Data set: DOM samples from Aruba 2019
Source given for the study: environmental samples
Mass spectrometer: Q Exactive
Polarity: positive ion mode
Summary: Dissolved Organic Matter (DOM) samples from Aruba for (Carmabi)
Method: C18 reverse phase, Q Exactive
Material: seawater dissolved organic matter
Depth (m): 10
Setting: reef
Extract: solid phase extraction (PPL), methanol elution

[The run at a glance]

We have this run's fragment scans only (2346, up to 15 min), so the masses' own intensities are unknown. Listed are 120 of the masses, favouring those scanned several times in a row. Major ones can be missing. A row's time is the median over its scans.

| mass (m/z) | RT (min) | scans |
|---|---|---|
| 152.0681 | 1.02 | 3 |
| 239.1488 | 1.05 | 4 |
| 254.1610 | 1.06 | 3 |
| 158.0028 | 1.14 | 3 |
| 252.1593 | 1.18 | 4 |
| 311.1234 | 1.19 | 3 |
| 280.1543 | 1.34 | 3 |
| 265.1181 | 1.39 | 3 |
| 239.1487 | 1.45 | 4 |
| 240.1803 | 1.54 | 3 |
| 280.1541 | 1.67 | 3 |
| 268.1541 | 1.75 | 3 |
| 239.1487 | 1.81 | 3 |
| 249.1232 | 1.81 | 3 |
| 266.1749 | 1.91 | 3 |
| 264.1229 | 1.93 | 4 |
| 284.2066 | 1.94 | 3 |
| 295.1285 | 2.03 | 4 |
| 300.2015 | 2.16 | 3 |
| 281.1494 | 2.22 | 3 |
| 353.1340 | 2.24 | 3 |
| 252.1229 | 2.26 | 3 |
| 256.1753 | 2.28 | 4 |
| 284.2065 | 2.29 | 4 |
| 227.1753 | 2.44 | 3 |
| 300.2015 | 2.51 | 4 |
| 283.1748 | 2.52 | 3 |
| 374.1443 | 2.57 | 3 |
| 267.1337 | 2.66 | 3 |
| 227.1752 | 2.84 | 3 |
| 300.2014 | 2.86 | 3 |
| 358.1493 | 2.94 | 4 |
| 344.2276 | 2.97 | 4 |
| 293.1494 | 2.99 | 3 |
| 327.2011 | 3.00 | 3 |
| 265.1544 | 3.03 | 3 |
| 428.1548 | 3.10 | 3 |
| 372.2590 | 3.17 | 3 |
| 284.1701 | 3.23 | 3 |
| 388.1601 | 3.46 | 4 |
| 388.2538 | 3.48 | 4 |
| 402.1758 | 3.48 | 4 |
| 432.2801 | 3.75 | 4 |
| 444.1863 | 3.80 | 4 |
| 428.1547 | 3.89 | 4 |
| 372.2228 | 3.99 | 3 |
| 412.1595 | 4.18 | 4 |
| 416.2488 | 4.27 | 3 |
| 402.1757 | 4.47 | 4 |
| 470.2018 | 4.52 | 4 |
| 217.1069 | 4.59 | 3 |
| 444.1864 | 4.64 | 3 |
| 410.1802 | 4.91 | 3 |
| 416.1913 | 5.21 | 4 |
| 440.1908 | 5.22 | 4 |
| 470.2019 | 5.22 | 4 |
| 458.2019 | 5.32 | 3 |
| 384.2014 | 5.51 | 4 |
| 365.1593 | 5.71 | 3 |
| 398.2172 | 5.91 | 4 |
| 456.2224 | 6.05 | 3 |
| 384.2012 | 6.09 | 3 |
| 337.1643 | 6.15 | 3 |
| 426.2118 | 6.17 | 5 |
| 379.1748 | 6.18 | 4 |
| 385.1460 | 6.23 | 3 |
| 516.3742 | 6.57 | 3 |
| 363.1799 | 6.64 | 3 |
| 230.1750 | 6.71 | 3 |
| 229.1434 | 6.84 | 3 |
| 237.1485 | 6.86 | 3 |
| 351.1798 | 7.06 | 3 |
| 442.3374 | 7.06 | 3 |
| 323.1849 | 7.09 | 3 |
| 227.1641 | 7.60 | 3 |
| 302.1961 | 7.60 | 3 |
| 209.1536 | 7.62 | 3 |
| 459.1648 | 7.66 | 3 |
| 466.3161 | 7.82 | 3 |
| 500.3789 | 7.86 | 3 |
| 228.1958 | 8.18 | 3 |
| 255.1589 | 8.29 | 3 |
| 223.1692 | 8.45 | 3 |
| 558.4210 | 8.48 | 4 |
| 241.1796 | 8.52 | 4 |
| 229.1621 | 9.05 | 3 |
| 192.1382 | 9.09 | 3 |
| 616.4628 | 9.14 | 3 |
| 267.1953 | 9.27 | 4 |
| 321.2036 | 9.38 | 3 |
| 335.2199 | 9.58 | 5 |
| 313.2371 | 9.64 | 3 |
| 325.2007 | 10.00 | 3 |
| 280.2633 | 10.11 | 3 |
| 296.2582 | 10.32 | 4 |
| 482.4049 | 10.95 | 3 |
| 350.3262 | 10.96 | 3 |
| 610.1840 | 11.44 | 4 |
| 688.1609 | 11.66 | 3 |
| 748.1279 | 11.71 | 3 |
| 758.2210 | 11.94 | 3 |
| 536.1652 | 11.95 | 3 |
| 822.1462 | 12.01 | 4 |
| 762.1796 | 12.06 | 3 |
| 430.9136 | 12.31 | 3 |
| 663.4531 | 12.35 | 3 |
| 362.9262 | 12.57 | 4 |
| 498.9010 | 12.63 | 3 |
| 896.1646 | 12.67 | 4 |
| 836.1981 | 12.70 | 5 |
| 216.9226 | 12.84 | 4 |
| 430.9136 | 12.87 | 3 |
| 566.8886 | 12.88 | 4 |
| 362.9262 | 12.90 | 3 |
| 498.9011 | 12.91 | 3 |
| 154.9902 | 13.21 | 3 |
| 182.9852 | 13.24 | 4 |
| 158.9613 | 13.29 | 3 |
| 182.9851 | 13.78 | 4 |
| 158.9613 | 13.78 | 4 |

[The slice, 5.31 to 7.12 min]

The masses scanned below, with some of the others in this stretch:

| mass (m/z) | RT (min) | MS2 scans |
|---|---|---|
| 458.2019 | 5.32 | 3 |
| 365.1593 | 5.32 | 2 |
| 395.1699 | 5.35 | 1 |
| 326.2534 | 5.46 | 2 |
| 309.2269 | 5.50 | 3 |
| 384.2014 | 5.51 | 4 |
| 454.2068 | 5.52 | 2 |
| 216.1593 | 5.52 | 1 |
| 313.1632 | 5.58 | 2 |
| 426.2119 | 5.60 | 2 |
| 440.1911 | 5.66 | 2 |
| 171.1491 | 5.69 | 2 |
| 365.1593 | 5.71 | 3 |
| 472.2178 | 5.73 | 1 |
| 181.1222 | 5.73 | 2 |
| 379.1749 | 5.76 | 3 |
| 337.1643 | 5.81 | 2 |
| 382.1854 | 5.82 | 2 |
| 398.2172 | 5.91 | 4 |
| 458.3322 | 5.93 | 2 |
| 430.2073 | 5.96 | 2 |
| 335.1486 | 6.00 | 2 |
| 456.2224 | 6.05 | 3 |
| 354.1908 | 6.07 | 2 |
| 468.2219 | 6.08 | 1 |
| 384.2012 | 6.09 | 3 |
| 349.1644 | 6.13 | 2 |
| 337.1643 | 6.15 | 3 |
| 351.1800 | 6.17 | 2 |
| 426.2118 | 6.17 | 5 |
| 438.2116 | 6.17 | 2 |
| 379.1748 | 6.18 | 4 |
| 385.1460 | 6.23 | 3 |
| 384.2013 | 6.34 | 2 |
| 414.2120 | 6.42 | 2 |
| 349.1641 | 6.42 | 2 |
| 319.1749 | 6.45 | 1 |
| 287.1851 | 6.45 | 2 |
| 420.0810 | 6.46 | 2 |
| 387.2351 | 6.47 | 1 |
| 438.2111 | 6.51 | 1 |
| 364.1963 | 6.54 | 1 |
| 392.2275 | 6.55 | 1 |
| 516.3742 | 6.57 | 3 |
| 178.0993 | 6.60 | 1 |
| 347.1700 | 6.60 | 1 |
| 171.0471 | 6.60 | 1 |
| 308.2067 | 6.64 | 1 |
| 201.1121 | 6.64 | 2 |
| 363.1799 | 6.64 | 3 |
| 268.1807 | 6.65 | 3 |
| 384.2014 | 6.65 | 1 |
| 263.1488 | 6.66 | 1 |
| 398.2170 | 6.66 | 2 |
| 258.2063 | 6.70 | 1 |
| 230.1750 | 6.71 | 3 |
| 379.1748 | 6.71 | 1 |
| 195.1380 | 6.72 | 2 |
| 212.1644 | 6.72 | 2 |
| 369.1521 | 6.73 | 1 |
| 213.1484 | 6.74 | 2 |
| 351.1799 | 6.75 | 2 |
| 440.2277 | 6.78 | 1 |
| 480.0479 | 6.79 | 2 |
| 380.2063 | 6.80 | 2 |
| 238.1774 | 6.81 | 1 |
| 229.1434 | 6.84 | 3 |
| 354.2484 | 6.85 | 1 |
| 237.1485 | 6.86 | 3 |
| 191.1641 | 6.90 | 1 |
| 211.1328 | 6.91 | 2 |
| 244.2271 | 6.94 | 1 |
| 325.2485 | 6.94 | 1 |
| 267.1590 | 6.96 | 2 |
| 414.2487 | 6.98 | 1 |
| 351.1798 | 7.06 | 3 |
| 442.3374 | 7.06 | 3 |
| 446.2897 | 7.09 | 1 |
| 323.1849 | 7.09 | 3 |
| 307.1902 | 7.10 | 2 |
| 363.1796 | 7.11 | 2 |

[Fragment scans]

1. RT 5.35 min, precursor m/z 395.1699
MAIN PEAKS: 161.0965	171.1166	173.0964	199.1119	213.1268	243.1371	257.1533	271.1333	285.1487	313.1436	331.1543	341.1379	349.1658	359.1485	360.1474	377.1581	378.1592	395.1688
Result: C20H27O8+; most likely C20H26O8 as [M+H]+. No structure assigned. (p = 0.96).
Assigned peaks:
  161.0965 = C11H13O+
  171.1166 = C13H15+
  173.0964 = C12H13O+
  199.1119 = C14H15O+ (loss of C6H12O7)
  213.1268 = C15H17O+ (loss of C5H10O7)
  257.1533 = C17H21O2+ (loss of C3H6O6)
  271.1333 = C17H19O3+ (loss of C3H8O5)
  285.1487 = C18H21O3+ (loss of C2H6O5)
  313.1436 = C19H21O4+
  331.1543 = C19H23O5+ (loss of CH2O2 + H2O)
  341.1379 = C20H21O5+ (loss of 3 H2O)
  349.1658 = C19H25O6+ (loss of CH2O2)
  359.1485 = C20H23O6+ (loss of 2 H2O)
  395.1688 = C20H27O8+ (precursor)

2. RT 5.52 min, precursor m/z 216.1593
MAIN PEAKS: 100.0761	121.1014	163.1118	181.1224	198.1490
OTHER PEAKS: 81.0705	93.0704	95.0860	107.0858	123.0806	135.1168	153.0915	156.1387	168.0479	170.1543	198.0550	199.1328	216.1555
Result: Ion formula C11H22NO3+; adduct and structure open. This scan alone may not settle the call. (p = 0.98).
Assigned peaks:
  81.0705 = C6H9+ (loss of C5H13NO3)
  93.0704 = C7H9+
  95.0860 = C7H11+ (loss of C4H11NO3)
  107.0858 = C8H11+
  121.1014 = C9H13+
  123.0806 = C8H11O+
  135.1168 = C10H15+
  153.0915 = C9H13O2+
  156.1387 = C9H18NO+ (loss of C2H4O2)
  163.1118 = C11H15O+ (loss of 2 H2O + NH3)
  170.1543 = C10H20NO+ (loss of CH2O2)
  181.1224 = C11H17O2+ (loss of H2O + NH3)
  198.1490 = C11H20NO2+ (loss of H2O)
  199.1328 = C11H19O3+ (loss of NH3)

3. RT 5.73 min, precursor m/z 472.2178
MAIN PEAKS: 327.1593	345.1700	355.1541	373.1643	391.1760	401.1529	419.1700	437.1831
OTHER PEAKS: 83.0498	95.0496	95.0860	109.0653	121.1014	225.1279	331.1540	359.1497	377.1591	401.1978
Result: C22H34NO10+; most likely C22H30O10 as [M+NH4]+. No structure assigned. (p = 0.91).
Assigned peaks:
  83.0498 = C5H7O+
  95.0496 = C6H7O+
  95.0860 = C7H11+
  109.0653 = C7H9O+
  121.1014 = C9H13+
  225.1279 = C16H17O+
  327.1593 = C20H23O4+
  331.1540 = C19H23O5+
  345.1700 = C20H25O5+
  355.1541 = C21H23O5+
  359.1497 = C20H23O6+
  373.1643 = C21H25O6+
  377.1591 = C20H25O7+
  391.1760 = C21H27O7+
  419.1700 = C22H27O8+ (loss of 2 H2O + NH3)

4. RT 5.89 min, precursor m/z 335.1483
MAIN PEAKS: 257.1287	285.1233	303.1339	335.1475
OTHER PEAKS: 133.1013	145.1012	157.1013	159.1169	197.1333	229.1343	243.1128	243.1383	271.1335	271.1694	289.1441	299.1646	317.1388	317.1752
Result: C18H23O6+; most likely C18H22O6 as [M+H]+. No structure assigned. Much of the strong signal is not assigned to this ion.

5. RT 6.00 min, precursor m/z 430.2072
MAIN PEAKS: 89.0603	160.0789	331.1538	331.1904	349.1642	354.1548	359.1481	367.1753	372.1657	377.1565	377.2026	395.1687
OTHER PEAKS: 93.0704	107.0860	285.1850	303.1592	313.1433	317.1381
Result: Ion formula C20H32NO9+; adduct and structure open. This scan alone may not settle the call. (p = 0.98).
Assigned peaks:
  89.0603 = C4H9O2+
  93.0704 = C7H9+
  107.0860 = C8H11+
  285.1850 = C19H25O2+
  303.1592 = C18H23O4+
  313.1433 = C19H21O4+
  317.1381 = C18H21O5+
  331.1538 = C19H23O5+
  349.1642 = C19H25O6+
  354.1548 = C17H24NO7+ (loss of C3H8O2)
  367.1753 = C19H27O7+ (loss of CH5NO2)
  372.1657 = C17H26NO8+ (loss of C3H6O)

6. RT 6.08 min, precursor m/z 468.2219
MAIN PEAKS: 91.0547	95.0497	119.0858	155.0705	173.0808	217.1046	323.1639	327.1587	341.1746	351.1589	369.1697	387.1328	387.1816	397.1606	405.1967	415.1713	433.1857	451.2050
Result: C23H34NO9+; most likely C23H30O9 as [M+NH4]+. No structure assigned. This scan alone may not settle the call. (p = 0.85).
Assigned peaks:
  91.0547 = C7H7+
  95.0497 = C6H7O+
  119.0858 = C9H11+
  155.0705 = C8H11O3+
  173.0808 = C8H13O4+
  323.1639 = C21H23O3+
  327.1587 = C20H23O4+
  341.1746 = C21H25O4+
  351.1589 = C22H23O4+
  369.1697 = C22H25O5+
  387.1816 = C22H27O6+
  433.1857 = C23H29O8+ (loss of H2O + NH3)

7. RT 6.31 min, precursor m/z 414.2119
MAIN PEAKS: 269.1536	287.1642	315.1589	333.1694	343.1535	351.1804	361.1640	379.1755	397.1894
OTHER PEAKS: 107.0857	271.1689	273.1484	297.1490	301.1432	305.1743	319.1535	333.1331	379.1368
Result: C20H32NO8+; most likely C20H28O8 as [M+NH4]+. No structure assigned. (p = 0.96).
Assigned peaks:
  107.0857 = C8H11+
  269.1536 = C18H21O2+
  271.1689 = C18H23O2+
  273.1484 = C17H21O3+
  287.1642 = C18H23O3+
  297.1490 = C19H21O3+
  301.1432 = C18H21O4+
  305.1743 = C18H25O4+ (loss of C2H7NO4)
  315.1589 = C19H23O4+
  333.1331 = C18H21O6+
  333.1694 = C19H25O5+
  343.1535 = C20H23O5+
  351.1804 = C19H27O6+ (loss of CH5NO2)
  379.1755 = C20H27O7+ (loss of H2O + NH3)

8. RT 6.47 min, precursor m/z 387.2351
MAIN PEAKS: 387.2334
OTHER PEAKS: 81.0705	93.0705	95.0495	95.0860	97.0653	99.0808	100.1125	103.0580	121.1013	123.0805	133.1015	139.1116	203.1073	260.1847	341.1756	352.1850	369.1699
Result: By mass alone: 139.1116 C9H15O+, 133.1015 C10H13+, 123.0805 C8H11O+, 121.1013 C9H13+, 100.1125 C6H14N+, 99.0808 C6H11O+, 97.0653 C6H9O+, 95.0860 C7H11+, 95.0495 C6H7O+, 93.0705 C7H9+.

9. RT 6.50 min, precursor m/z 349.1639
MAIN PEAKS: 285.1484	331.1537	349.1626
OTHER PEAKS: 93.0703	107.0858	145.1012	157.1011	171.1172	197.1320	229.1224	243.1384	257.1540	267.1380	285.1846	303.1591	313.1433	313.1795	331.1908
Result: Precursor loses H2O to 331.1537, 2 H2O to 313.1433, CH2O2 to 303.1591, CH2O2 + H2O to 285.1484. By mass alone: 171.1172 C13H15+, 157.1011 C12H13+, 145.1012 C11H13+, 107.0858 C8H11+, 93.0703 C7H9+.

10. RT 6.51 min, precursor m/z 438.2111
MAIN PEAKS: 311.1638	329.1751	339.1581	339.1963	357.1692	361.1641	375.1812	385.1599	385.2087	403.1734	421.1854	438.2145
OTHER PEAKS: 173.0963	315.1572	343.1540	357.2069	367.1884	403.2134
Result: C22H32NO8+; most likely C22H28O8 as [M+NH4]+. No structure assigned. (p = 0.96).
Assigned peaks:
  173.0963 = C12H13O+
  311.1638 = C20H23O3+
  329.1751 = C20H25O4+ (loss of C2H7NO4)
  343.1540 = C20H23O5+
  357.1692 = C21H25O5+
  361.1641 = C20H25O6+ (loss of C2H7NO2)
  375.1812 = C21H27O6+ (loss of CH5NO2)
  421.1854 = C22H29O8+ (loss of NH3)
  438.2145 = C22H32NO8+ (precursor)

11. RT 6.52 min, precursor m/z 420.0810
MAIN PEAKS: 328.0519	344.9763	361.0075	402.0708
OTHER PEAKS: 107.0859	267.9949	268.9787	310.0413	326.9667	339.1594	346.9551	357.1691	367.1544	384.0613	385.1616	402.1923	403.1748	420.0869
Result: Formula candidates: C16H23ClN3O4S2+ 0.45. Precursor loses H2O to 402.0708, C3H9N to 361.0075.

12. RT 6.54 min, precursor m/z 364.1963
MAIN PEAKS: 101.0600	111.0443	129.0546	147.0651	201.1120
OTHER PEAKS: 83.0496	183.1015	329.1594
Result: [M+NH4]+ of C16H26O8; best candidate, uncertain: 6-[4-(5-carboxypentanoyloxy)butoxy]-6-oxohexanoic acid, O=C(O)CCCCC(=O)OCCCCOC(=O)CCCCC(=O)O. (p = 0.63). Likely class: Carboxylic acids and derivatives.
Assigned peaks:
  83.0496 = C5H7O+
  101.0600 = C5H9O2+
  111.0443 = C6H7O2+
  129.0546 = C6H9O3+
  147.0651 = C6H11O4+
  183.1015 = C10H15O3+ (loss of C6H15NO5)
  201.1120 = C10H17O4+ (loss of C6H13NO4)
  329.1594 = C16H25O7+ (loss of H2O + NH3)
Candidates for C16H26O8 [M+NH4]+, with the chance of each:
  6-[4-(5-carboxypentanoyloxy)butoxy]-6-oxohexanoic acid, O=C(O)CCCCC(=O)OCCCCOC(=O)CCCCC(=O)O 0.63
  6-[3-(5-carboxypentanoyloxy)butoxy]-6-oxohexanoic acid, CC(CCOC(=O)CCCCC(=O)O)OC(=O)CCCCC(=O)O 0.15
  none of these 0.22

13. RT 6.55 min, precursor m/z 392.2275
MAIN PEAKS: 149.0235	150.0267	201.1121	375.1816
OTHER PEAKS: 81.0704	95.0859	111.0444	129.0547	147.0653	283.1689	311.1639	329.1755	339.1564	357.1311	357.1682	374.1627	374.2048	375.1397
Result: C18H34NO8+; most likely C18H30O8 as [M+NH4]+. No structure assigned. (p = 0.87).
Assigned peaks:
  81.0704 = C6H9+
  95.0859 = C7H11+
  111.0444 = C6H7O2+
  129.0547 = C6H9O3+
  147.0653 = C6H11O4+
  149.0235 = C8H5O3+
  201.1121 = C10H17O4+ (loss of C8H17NO4)

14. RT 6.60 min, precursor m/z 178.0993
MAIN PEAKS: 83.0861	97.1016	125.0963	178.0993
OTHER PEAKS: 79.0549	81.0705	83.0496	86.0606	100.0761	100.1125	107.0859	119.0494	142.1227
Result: [M+H]+ of C8H16ClNO; best candidate, uncertain: 8-chlorooctanamide, NC(=O)CCCCCCCCl. (p = 0.64). Likely class: Fatty Acyls.
Assigned peaks:
  79.0549 = C6H7+
  81.0705 = C6H9+
  83.0496 = C5H7O+
  83.0861 = C6H11+ (loss of C2H6ClNO)
  86.0606 = C4H8NO+ (loss of C4H9Cl)
  97.1016 = C7H13+ (loss of CH4ClNO)
  100.0761 = C5H10NO+ (loss of C3H7Cl)
  100.1125 = C6H14N+ (loss of C2H3ClO)
  142.1227 = C8H16NO+ (loss of HCl)
  178.0993 = C8H17ClNO+ (precursor)
Candidates for C8H16ClNO [M+H]+, with the chance of each:
  8-chlorooctanamide, NC(=O)CCCCCCCCl 0.64
  none of these 0.36

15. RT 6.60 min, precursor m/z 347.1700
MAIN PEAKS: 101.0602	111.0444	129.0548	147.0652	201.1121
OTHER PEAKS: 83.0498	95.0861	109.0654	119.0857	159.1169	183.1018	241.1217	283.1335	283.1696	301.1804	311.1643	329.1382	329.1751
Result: Elutes with scan 12, and together they fit one molecule, C16H26O8, as [M+NH4]+ there and [M+H]+ here. The ion is then C16H27O8+.
Assigned peaks:
  83.0498 = C5H7O+
  95.0861 = C7H11+
  101.0602 = C5H9O2+
  109.0654 = C7H9O+
  111.0444 = C6H7O2+
  119.0857 = C9H11+
  129.0548 = C6H9O3+
  147.0652 = C6H11O4+
  159.1169 = C12H15+
  183.1018 = C10H15O3+ (loss of C6H12O5)
  201.1121 = C10H17O4+ (loss of C6H10O4)
Candidates for C16H26O8 [M+H]+, with the chance of each:
  6-[4-(5-carboxypentanoyloxy)butoxy]-6-oxohexanoic acid, O=C(O)CCCCC(=O)OCCCCOC(=O)CCCCC(=O)O 0.46
  6-[3-(5-carboxypentanoyloxy)butoxy]-6-oxohexanoic acid, CC(CCOC(=O)CCCCC(=O)O)OC(=O)CCCCC(=O)O 0.15
  CC(COC(=O)CCCCC(=O)O)COC(=O)CCCCC(=O)O 0.05
  none of these 0.34

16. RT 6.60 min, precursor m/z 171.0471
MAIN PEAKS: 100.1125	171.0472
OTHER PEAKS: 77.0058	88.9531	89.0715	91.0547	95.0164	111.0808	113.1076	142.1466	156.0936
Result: By mass alone: 91.0547 C7H7+.

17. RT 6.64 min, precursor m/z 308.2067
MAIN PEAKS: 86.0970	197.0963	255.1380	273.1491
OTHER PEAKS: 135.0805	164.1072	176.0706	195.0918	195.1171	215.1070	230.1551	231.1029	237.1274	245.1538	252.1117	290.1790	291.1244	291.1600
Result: By mass alone: 86.0970 C5H12N+. Commonly read as 86.0970 (leucine or isoleucine immonium), though other structures fit.

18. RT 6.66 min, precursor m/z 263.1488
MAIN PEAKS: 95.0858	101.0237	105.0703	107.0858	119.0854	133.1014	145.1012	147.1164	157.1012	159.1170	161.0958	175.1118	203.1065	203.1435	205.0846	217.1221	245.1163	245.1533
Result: Best ion formula, uncertain: C12H23O6+. This scan alone may not settle the call.

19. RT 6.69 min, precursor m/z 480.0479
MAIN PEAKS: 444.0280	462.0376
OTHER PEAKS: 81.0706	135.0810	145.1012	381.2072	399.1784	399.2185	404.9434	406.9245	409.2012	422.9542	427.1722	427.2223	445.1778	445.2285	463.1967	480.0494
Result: Formula candidates: C24H15ClNO8+ 0.35. Precursor loses H2O to 462.0376, 2 H2O to 444.0280. By mass alone: 145.1012 C11H13+, 135.0810 C9H11O+.

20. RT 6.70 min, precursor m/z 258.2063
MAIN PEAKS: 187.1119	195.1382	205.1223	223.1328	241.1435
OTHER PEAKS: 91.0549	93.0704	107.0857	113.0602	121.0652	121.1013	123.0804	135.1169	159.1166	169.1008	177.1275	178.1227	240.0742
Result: C14H28NO3+; most likely C14H24O3 as [M+NH4]+. No structure assigned. Much of the strong signal is not assigned to this ion.

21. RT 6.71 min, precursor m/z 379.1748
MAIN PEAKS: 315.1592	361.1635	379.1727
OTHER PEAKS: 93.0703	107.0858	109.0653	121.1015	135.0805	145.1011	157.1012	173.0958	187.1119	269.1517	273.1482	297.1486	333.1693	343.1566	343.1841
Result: Precursor loses CH2O2 to 333.1693, CH2O2 + H2O to 315.1592. By mass alone: 157.1012 C12H13+, 145.1011 C11H13+, 135.0805 C9H11O+, 121.1015 C9H13+, 109.0653 C7H9O+, 107.0858 C8H11+, 93.0703 C7H9+.

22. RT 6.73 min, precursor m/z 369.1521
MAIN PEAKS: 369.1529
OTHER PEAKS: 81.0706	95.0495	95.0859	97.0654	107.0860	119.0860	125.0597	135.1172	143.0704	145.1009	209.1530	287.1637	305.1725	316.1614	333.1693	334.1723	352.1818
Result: C16H26NaO8+; most likely C16H26O8 as [M+Na]+. No structure assigned. Another ion of the same compound would help confirm this. (p = 0.72).
Assigned peaks:
  81.0706 = C6H9+
  95.0495 = C6H7O+
  95.0859 = C7H11+
  97.0654 = C6H9O+
  107.0860 = C8H11+
  119.0860 = C9H11+
  125.0597 = C7H9O2+
  135.1172 = C10H15+
  143.0704 = C7H11O3+
  145.1009 = C11H13+
  209.1530 = C13H21O2+ (loss of C3H5NaO6)
  369.1529 = C16H26NaO8+ (precursor)

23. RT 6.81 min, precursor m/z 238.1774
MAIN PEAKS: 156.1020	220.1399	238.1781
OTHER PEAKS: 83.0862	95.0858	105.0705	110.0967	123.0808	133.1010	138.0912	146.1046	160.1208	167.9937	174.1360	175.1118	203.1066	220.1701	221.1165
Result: Ion formula C12H25NNaO2+; adduct and structure open. Another ion of the same compound would help confirm this.

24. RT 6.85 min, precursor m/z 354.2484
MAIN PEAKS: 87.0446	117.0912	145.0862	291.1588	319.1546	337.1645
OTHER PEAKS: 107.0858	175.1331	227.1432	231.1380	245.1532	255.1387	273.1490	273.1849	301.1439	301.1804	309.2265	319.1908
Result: C16H36NO7+; most likely C16H32O7 as [M+NH4]+. No structure assigned.

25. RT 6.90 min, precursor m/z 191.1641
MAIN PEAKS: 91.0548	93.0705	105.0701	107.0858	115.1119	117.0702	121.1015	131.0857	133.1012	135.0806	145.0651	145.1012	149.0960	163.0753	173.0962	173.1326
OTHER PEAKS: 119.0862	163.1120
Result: C10H23O3+; most likely C10H22O3 as [M+H]+. No structure assigned. Much of the strong signal is not assigned to this ion.

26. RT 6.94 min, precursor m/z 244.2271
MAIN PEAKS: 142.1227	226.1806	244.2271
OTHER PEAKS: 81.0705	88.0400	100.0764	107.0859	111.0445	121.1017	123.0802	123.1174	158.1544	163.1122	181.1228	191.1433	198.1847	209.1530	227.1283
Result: Best ion formula, uncertain: C14H30NO2+. (p = 0.79).
Assigned peaks:
  81.0705 = C6H9+
  88.0400 = C3H6NO2+ (loss of C11H24)
  100.0764 = C5H10NO+ (loss of C9H20O)
  107.0859 = C8H11+
  121.1017 = C9H13+
  123.0802 = C8H11O+
  123.1174 = C9H15+
  142.1227 = C8H16NO+ (loss of C6H14O)
  158.1544 = C9H20NO+ (loss of C5H10O)
  198.1847 = C12H24NO+ (loss of C2H6O)
  244.2271 = C14H30NO2+ (precursor)

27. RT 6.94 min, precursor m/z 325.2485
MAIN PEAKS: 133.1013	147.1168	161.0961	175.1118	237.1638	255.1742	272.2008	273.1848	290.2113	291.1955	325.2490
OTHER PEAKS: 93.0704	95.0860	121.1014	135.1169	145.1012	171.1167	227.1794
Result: C18H33N2O3+; most likely C18H32N2O3 as [M+H]+. No structure assigned. This scan alone may not settle the call. (p = 0.83).
Assigned peaks:
  93.0704 = C7H9+
  95.0860 = C7H11+
  121.1014 = C9H13+
  133.1013 = C10H13+ (loss of C8H20N2O3)
  135.1169 = C10H15+ (loss of C8H18N2O3)
  145.1012 = C11H13+
  147.1168 = C11H15+ (loss of C7H18N2O3)
  161.0961 = C11H13O+
  171.1167 = C13H15+
  175.1118 = C12H15O+
  227.1794 = C17H23+
  272.2008 = C18H26NO+ (loss of 2 H2O + NH3)
  290.2113 = C18H28NO2+ (loss of H2O + NH3)
  325.2490 = C18H33N2O3+ (precursor)

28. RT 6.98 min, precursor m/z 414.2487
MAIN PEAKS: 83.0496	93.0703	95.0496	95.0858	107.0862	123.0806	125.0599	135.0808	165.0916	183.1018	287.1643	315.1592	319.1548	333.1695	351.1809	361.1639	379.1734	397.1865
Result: Ion formula C21H36NO7+; adduct and structure open. (p = 0.95).
Assigned peaks:
  83.0496 = C5H7O+
  93.0703 = C7H9+
  95.0496 = C6H7O+
  95.0858 = C7H11+
  107.0862 = C8H11+
  123.0806 = C8H11O+
  125.0599 = C7H9O2+
  135.0808 = C9H11O+
  165.0916 = C10H13O2+
  183.1018 = C10H15O3+
  287.1643 = C18H23O3+
  315.1592 = C19H23O4+
  319.1548 = C18H23O5+
  333.1695 = C19H25O5+
  351.1809 = C19H27O6+

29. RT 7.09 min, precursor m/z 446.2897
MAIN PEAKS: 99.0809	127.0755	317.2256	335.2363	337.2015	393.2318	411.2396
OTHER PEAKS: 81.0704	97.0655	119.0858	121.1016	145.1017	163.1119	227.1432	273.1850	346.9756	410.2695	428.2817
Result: Ion formula C26H40NO5+; adduct and structure open. (p = 0.98).
Assigned peaks:
  81.0704 = C6H9+
  97.0655 = C6H9O+
  99.0809 = C6H11O+
  119.0858 = C9H11+
  121.1016 = C9H13+
  127.0755 = C7H11O2+
  145.1017 = C11H13+
  163.1119 = C11H15O+
  227.1432 = C16H19O+
  273.1850 = C18H25O2+ (loss of C8H15NO3)
  337.2015 = C19H29O5+ (loss of C7H11N)
  410.2695 = C26H36NO3+ (loss of 2 H2O)

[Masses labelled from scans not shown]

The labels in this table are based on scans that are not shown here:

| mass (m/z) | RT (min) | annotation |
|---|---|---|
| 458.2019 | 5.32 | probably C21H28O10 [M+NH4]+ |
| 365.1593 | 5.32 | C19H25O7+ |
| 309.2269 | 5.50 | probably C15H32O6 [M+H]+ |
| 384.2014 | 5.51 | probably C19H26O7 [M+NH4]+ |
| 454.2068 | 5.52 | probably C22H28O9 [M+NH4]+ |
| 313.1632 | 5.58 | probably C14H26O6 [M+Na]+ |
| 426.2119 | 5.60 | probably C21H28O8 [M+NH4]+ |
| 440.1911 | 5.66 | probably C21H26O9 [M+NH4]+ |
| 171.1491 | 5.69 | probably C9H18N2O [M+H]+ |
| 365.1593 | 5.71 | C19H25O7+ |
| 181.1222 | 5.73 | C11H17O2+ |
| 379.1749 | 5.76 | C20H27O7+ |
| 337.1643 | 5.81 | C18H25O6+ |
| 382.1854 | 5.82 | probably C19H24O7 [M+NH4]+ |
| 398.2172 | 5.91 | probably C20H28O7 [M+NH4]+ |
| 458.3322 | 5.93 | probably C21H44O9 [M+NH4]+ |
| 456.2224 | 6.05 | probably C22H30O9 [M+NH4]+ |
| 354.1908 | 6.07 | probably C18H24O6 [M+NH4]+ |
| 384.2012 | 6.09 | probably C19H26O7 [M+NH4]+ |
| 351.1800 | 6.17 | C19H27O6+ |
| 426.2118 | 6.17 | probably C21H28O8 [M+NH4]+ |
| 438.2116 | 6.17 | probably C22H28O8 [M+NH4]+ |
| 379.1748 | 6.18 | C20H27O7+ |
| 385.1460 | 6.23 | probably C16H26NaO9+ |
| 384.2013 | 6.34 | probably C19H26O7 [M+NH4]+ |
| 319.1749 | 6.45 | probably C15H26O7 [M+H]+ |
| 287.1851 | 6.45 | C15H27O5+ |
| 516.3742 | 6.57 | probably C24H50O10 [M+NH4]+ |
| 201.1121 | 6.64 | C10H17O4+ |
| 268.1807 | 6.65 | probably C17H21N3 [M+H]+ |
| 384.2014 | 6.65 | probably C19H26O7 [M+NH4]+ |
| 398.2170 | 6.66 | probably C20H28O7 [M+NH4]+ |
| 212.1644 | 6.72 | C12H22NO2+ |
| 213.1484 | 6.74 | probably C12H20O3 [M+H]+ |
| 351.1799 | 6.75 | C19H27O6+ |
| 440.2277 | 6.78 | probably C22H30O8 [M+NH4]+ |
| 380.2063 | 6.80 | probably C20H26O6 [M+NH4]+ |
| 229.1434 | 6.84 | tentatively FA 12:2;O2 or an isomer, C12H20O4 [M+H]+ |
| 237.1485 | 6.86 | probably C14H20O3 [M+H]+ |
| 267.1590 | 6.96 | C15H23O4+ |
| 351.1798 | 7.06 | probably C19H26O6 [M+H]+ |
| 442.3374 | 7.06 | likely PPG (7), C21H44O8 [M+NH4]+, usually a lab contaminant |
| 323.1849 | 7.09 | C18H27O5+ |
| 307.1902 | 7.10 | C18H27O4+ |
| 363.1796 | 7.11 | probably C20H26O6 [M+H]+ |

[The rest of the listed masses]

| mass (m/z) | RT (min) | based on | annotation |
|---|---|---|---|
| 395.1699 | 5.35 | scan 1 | probably C20H26O8 [M+H]+ |
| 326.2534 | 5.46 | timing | probably [M+NH4]+ of the molecule that gives 309.2269 (C15H32O6) |
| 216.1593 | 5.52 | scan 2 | probably C11H22NO3+ |
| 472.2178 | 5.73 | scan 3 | probably C22H30O10 [M+NH4]+ |
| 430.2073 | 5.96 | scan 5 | probably C20H32NO9+ |
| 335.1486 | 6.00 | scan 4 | probably C18H22O6 [M+H]+ (the spectrum may be mixed) |
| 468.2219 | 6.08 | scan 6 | probably C23H30O9 [M+NH4]+ |
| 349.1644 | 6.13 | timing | probably [M+H-H2O]+ of the molecule that gives 384.2012 (C19H26O7) |
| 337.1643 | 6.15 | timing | probably [M+H]+ of the molecule that gives 354.1908 (C18H24O6) |
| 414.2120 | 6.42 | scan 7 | probably C20H28O8 [M+NH4]+ |
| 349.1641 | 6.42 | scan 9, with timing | probably [M+H-H2O]+ of the molecule that gives 384.2013 (C19H26O7) |
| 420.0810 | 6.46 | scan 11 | unknown |
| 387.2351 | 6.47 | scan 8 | unknown |
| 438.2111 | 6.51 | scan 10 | probably C22H28O8 [M+NH4]+ |
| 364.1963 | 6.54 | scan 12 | tentatively 6-[4-(5-carboxypentanoyloxy)butoxy]-6-oxohexanoic acid, C16H26O8 [M+NH4]+, usually a lab contaminant |
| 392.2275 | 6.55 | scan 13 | probably C18H30O8 [M+NH4]+ |
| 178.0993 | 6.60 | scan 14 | tentatively 8-chlorooctanamide, C8H16ClNO [M+H]+ |
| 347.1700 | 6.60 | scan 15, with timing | probably [M+H]+ of the molecule that gives 364.1963 (C16H26O8), usually a lab contaminant |
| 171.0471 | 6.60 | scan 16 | unknown |
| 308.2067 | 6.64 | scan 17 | unknown |
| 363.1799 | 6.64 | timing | probably [M+H-H2O]+ of the molecule that gives 398.2170 (C20H28O7) |
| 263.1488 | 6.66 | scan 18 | tentatively C12H23O6+ |
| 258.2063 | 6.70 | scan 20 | probably C14H24O3 [M+NH4]+ (the spectrum may be mixed) |
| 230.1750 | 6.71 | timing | probably [M+NH4]+ of the molecule that gives 213.1484 (C12H20O3) |
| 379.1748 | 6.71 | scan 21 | unknown |
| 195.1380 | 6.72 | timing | probably [M+H-H2O]+ of the molecule that gives 213.1484 (C12H20O3) |
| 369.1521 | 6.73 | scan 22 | probably C16H26O8 [M+Na]+ |
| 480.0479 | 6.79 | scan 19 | unknown |
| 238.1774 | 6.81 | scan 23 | probably C12H25NNaO2+ |
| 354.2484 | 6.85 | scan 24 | probably C16H32O7 [M+NH4]+ |
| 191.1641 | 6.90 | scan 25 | probably C10H22O3 [M+H]+ (the spectrum may be mixed) |
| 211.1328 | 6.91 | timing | probably [M+H-H2O]+ of the molecule that gives 229.1434 (tentatively FA 12:2;O2 or an isomer) |
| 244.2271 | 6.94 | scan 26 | tentatively C14H30NO2+ |
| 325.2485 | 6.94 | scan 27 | probably C18H32N2O3 [M+H]+ |
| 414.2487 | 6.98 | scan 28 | C21H36NO7+ |
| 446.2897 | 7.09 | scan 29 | C26H40NO5+ |

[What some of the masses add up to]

- At 5.50 min, 2 masses probably come from one molecule, C15H32O6: 309.2269 [M+H]+ and 326.2534 [M+NH4]+.
- At 6.07 min, 2 masses probably come from one molecule, C18H24O6: 354.1908 [M+NH4]+ and 337.1643 [M+H]+.
- At 6.09 min, 2 masses probably come from one molecule, C19H26O7: 384.2012 [M+NH4]+ and 349.1644 [M+H-H2O]+.
- At 6.34 min, 2 masses probably come from one molecule, C19H26O7: 384.2013 [M+NH4]+ and 349.1641 [M+H-H2O]+.
- At 6.54 min, 2 masses probably come from one molecule, tentatively 6-[4-(5-carboxypentanoyloxy)butoxy]-6-oxohexanoic acid (C16H26O8), usually a lab contaminant: 364.1963 [M+NH4]+ and 347.1700 [M+H]+.
- At 6.66 min, 2 masses probably come from one molecule, C20H28O7: 398.2170 [M+NH4]+ and 363.1799 [M+H-H2O]+.
- At 6.74 min, 3 masses probably come from one molecule, C12H20O3: 213.1484 [M+H]+, 230.1750 [M+NH4]+ and 195.1380 [M+H-H2O]+.
- At 6.84 min, 2 masses probably come from one molecule, tentatively FA 12:2;O2 or an isomer (C12H20O4): 229.1434 [M+H]+ and 211.1328 [M+H-H2O]+.